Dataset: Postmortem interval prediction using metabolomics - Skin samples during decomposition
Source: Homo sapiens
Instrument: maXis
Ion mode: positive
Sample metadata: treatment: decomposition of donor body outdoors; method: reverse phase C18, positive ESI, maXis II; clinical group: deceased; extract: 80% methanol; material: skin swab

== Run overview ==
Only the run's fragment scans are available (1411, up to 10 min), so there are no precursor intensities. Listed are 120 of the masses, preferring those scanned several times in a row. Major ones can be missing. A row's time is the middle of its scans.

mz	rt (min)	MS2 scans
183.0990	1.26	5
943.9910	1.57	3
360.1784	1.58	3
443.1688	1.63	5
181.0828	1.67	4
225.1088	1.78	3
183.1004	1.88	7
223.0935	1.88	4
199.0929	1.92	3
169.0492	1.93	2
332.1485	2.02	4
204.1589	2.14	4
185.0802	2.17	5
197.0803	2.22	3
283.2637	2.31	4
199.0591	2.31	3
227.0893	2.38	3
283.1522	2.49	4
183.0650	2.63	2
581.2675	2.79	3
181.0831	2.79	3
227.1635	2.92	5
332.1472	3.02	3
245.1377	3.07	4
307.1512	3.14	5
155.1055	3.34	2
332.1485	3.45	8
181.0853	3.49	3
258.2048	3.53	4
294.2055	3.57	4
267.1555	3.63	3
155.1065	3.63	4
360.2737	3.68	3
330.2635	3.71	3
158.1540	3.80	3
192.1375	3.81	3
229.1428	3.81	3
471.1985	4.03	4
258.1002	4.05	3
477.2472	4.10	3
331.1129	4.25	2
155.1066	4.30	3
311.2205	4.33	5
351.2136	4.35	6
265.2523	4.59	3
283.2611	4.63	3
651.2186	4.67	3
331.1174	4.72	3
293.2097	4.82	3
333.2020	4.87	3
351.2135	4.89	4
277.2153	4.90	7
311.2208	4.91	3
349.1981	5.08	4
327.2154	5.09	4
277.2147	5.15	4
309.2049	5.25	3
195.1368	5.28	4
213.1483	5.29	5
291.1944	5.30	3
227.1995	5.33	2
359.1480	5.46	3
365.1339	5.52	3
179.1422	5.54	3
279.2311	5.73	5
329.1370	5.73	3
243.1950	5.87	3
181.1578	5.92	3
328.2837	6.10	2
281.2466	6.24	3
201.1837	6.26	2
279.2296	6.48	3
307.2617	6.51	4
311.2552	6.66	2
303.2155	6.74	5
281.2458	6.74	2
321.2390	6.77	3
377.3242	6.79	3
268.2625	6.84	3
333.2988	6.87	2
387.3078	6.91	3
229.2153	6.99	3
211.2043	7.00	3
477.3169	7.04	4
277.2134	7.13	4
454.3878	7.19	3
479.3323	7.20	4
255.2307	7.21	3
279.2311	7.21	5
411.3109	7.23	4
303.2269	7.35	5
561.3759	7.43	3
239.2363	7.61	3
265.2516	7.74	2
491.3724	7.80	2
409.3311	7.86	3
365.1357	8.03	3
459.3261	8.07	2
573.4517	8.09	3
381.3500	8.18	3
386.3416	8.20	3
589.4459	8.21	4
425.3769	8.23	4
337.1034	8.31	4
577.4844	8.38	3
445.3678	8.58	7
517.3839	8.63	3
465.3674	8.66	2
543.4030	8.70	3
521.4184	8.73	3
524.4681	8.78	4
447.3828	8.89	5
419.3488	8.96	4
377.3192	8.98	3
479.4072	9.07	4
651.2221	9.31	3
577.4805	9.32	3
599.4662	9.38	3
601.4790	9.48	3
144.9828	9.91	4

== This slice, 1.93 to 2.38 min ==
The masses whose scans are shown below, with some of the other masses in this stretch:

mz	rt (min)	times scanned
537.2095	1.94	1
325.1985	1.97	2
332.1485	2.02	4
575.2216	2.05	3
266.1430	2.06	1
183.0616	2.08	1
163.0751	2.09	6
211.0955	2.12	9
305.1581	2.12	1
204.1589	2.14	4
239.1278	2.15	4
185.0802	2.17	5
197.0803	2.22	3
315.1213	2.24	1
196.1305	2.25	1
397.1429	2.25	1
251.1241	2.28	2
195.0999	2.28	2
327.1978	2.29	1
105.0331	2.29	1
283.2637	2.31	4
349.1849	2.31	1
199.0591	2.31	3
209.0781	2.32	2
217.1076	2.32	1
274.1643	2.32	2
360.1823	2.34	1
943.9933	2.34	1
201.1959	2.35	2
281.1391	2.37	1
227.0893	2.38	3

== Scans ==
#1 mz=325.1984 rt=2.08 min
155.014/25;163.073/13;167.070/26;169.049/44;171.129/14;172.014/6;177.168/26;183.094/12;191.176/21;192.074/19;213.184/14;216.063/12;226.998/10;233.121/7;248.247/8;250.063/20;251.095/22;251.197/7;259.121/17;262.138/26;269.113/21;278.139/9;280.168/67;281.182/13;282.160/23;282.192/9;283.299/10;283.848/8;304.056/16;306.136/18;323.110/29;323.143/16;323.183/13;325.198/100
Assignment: Neutral losses: HNCO to 282.192, C2H2O3 to 251.197. Formula: undetermined. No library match.

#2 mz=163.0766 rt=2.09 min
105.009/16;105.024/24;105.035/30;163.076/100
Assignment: Tentative composition C10H11O2+. A better scan would help confirm this.

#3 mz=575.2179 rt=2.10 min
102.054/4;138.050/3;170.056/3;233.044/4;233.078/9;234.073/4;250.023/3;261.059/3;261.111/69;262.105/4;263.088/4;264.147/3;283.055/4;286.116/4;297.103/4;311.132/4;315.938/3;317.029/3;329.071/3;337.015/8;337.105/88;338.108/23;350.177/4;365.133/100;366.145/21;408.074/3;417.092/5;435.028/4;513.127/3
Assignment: Tentative composition C31H36NaO9+. A better scan would help confirm this.
Peak assignments: 417.092: C22H18NaO7+; 365.133: C20H22NaO5+; 233.078: C11H14NaO4+

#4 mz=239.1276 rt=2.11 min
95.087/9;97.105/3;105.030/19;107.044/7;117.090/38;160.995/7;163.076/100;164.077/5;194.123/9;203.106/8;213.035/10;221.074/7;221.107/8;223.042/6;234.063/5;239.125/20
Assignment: Likely formula C13H18O4 ([M+H]+, ion C13H19O4+). Class: Benzene and substituted derivatives. A better scan would help confirm this.
Peak assignments: 203.106: C13H15O2+; 163.076: C10H11O2+; 117.090: C6H13O2+; 95.087: C7H11+

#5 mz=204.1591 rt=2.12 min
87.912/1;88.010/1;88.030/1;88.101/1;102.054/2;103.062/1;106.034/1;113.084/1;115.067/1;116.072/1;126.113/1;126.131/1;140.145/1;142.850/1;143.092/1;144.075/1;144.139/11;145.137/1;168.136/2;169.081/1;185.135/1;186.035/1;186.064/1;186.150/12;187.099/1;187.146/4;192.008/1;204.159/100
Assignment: Likely formula C10H21NO3 ([M+H]+, ion C10H22NO3+).
Peak assignments: 204.159: C10H22NO3+ (precursor); 186.150: C10H20NO2+; 144.139: C8H18NO+; 140.145: C9H18N+; 116.072: C5H10NO2+; 102.054: C4H8NO2+

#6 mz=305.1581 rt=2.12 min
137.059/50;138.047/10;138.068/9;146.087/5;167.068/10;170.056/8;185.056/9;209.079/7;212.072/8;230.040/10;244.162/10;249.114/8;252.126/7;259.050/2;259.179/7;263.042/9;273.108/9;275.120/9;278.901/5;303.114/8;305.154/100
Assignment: Tentative composition C12H26NaO7+. Another ion of the same compound would help confirm this.

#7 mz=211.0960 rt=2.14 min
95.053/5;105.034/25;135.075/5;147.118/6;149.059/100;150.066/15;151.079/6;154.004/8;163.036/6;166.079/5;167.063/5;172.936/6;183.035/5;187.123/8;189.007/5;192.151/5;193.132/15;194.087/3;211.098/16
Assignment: [M+H]+ of C11H14O4; best candidate, uncertain: 2-(2-Hydroxyethoxy)ethyl benzoate, O=C(OCCOCCO)c1ccccc1. Class: Benzene and substituted derivatives. A better scan would help confirm this.
Possible structures for C11H14O4 [M+H]+ (probability): 2-(2-Hydroxyethoxy)ethyl benzoate, O=C(OCCOCCO)c1ccccc1 (54%); not listed (46%)
Peak assignments: 211.098: C11H15O4+ (precursor); 149.059: C9H9O2+; 105.034: C7H5O+

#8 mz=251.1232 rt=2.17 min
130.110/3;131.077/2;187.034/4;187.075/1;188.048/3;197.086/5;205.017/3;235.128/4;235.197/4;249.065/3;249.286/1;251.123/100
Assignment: Tentative composition C12H20NaO4+. Another ion of the same compound would help confirm this.

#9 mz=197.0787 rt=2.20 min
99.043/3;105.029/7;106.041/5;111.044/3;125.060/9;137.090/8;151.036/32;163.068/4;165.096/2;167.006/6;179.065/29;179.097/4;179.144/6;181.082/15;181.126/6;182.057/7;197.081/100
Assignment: The ion is C10H13O4+. A better scan would help confirm this.

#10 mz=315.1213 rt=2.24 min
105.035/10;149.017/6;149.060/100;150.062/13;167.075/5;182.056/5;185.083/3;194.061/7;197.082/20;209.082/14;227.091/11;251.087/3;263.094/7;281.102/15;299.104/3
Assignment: Tentative composition C18H19O5+.
Possible structures for C18H18O5 [M+H]+ (probability): Diethylene glycol dibenzoate, O=C(OCCOCCOC(=O)c1ccccc1)c1ccccc1 (21%); not listed (79%)
Peak assignments: 263.094: C14H15O5+; 227.091: C11H15O5+; 209.082: C11H13O4+; 197.082: C10H13O4+; 149.060: C9H9O2+; 105.035: C7H5O+

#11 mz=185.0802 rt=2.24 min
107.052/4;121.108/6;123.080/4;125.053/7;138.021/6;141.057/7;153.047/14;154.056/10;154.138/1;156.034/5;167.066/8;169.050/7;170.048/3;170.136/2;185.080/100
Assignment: The ion is C9H13O4+. A better scan would help confirm this.

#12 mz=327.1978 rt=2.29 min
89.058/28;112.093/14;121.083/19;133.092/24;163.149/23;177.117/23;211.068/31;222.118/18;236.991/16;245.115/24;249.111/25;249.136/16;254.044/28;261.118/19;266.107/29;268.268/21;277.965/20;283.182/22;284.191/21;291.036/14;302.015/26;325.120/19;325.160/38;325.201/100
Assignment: Tentative composition C14H31O8+. A better scan would help confirm this. Much of the strong signal is not assigned to this ion.

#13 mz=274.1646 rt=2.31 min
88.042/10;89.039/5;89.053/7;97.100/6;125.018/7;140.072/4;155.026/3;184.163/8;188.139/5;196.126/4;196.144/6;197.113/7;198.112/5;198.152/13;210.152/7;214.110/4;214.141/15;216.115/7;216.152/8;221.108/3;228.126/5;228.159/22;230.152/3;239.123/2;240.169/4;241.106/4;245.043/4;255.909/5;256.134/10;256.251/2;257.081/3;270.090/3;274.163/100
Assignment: The ion is C13H24NO5+. A better scan would help confirm this.

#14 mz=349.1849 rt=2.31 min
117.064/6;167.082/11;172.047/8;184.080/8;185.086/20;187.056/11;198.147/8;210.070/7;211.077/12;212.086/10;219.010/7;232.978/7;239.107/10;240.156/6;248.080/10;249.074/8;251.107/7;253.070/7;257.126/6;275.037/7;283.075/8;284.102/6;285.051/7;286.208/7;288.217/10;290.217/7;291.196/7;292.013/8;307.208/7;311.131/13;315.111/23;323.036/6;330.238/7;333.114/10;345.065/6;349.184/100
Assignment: Tentative composition C14H30NaO8+. Another ion of the same compound would help confirm this.

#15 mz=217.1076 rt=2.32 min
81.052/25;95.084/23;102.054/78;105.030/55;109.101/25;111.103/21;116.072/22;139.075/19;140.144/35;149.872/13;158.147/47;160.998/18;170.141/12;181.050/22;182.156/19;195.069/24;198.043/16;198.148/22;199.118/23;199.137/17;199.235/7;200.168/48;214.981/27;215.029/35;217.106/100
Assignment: Formula: undetermined. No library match.

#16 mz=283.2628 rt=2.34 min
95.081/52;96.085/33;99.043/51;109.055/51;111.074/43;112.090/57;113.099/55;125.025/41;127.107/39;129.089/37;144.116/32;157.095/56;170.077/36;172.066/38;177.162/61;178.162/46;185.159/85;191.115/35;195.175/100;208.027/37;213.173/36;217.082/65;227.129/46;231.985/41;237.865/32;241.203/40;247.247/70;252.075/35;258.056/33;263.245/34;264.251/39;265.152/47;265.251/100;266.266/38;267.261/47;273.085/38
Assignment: Tentative composition C18H35O2+. Much of the strong signal is not assigned to this ion.

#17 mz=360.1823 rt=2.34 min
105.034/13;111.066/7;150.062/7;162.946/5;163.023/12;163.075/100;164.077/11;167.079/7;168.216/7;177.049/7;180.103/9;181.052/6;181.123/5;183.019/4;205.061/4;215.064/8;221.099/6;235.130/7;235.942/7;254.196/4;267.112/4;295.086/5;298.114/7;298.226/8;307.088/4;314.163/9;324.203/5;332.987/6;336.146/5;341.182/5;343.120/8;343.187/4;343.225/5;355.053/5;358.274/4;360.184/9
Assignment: Tentatively Di(propylene glycol) dibenzoate, CC(COCC(C)OC(=O)c1ccccc1)OC(=O)c1ccccc1 or a related isomer (C20H22O5, [M+NH4]+). A better scan would help confirm this.
Possible structures for C20H22O5 [M+NH4]+ (probability): Di(propylene glycol) dibenzoate, CC(COCC(C)OC(=O)c1ccccc1)OC(=O)c1ccccc1 (26%); 2-(2-benzoyloxypropoxy)propyl benzoate, CC(COC(=O)c1ccccc1)OCC(C)OC(=O)c1ccccc1 (9%); 2-(1-benzoyloxypropan-2-yloxy)propyl benzoate, CC(COC(=O)c1ccccc1)OC(C)COC(=O)c1ccccc1 (8%); 3-(3-benzoyloxypropoxy)propyl benzoate, O=C(OCCCOCCCOC(=O)c1ccccc1)c1ccccc1 (6%); not listed (51%)
Peak assignments: 360.184: C20H26NO5+ (precursor); 181.123: C11H17O2+; 180.103: C10H14NO2+; 163.075: C10H11O2+; 105.034: C7H5O+

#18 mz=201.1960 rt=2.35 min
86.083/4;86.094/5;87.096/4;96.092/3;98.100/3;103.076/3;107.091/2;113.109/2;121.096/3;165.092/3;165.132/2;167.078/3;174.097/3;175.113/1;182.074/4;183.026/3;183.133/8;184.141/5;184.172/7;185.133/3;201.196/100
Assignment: The ion is C11H25N2O+. A better scan would help confirm this.

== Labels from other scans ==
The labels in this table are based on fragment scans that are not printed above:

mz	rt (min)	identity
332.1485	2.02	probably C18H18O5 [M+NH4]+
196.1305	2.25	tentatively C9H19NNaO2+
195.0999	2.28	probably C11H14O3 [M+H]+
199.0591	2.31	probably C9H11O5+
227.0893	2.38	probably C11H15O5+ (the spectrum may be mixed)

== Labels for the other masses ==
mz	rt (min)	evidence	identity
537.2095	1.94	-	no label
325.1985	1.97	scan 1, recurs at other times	no label (perhaps background, or a peak's tail)
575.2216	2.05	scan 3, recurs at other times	tentatively C31H36NaO9+ (perhaps background, or a peak's tail)
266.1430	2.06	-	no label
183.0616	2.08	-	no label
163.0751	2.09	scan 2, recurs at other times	tentatively C10H11O2+ (perhaps background, or a peak's tail)
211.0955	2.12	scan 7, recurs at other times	tentatively 2-(2-Hydroxyethoxy)ethyl benzoate, C11H14O4 [M+H]+, usually a lab contaminant (perhaps background, or a peak's tail)
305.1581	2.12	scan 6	tentatively C12H26NaO7+
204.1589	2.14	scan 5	probably C10H21NO3 [M+H]+
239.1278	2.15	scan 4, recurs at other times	probably C13H18O4 [M+H]+ (perhaps background, or a peak's tail)
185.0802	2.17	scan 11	probably C9H13O4+
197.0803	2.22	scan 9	probably C10H13O4+
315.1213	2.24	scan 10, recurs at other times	tentatively C18H19O5+ (perhaps background, or a peak's tail)
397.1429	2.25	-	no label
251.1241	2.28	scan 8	tentatively C12H20NaO4+
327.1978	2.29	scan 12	tentatively C14H31O8+ (the spectrum may be mixed)
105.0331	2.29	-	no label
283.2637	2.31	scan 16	tentatively C18H35O2+ (the spectrum may be mixed)
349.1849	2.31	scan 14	tentatively C14H30NaO8+
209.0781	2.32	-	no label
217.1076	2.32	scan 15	no label
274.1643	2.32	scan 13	probably C13H24NO5+
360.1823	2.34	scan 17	tentatively Di(propylene glycol) dibenzoate or an isomer, C20H22O5 [M+NH4]+, usually a lab contaminant
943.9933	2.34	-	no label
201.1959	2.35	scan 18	probably C11H25N2O+
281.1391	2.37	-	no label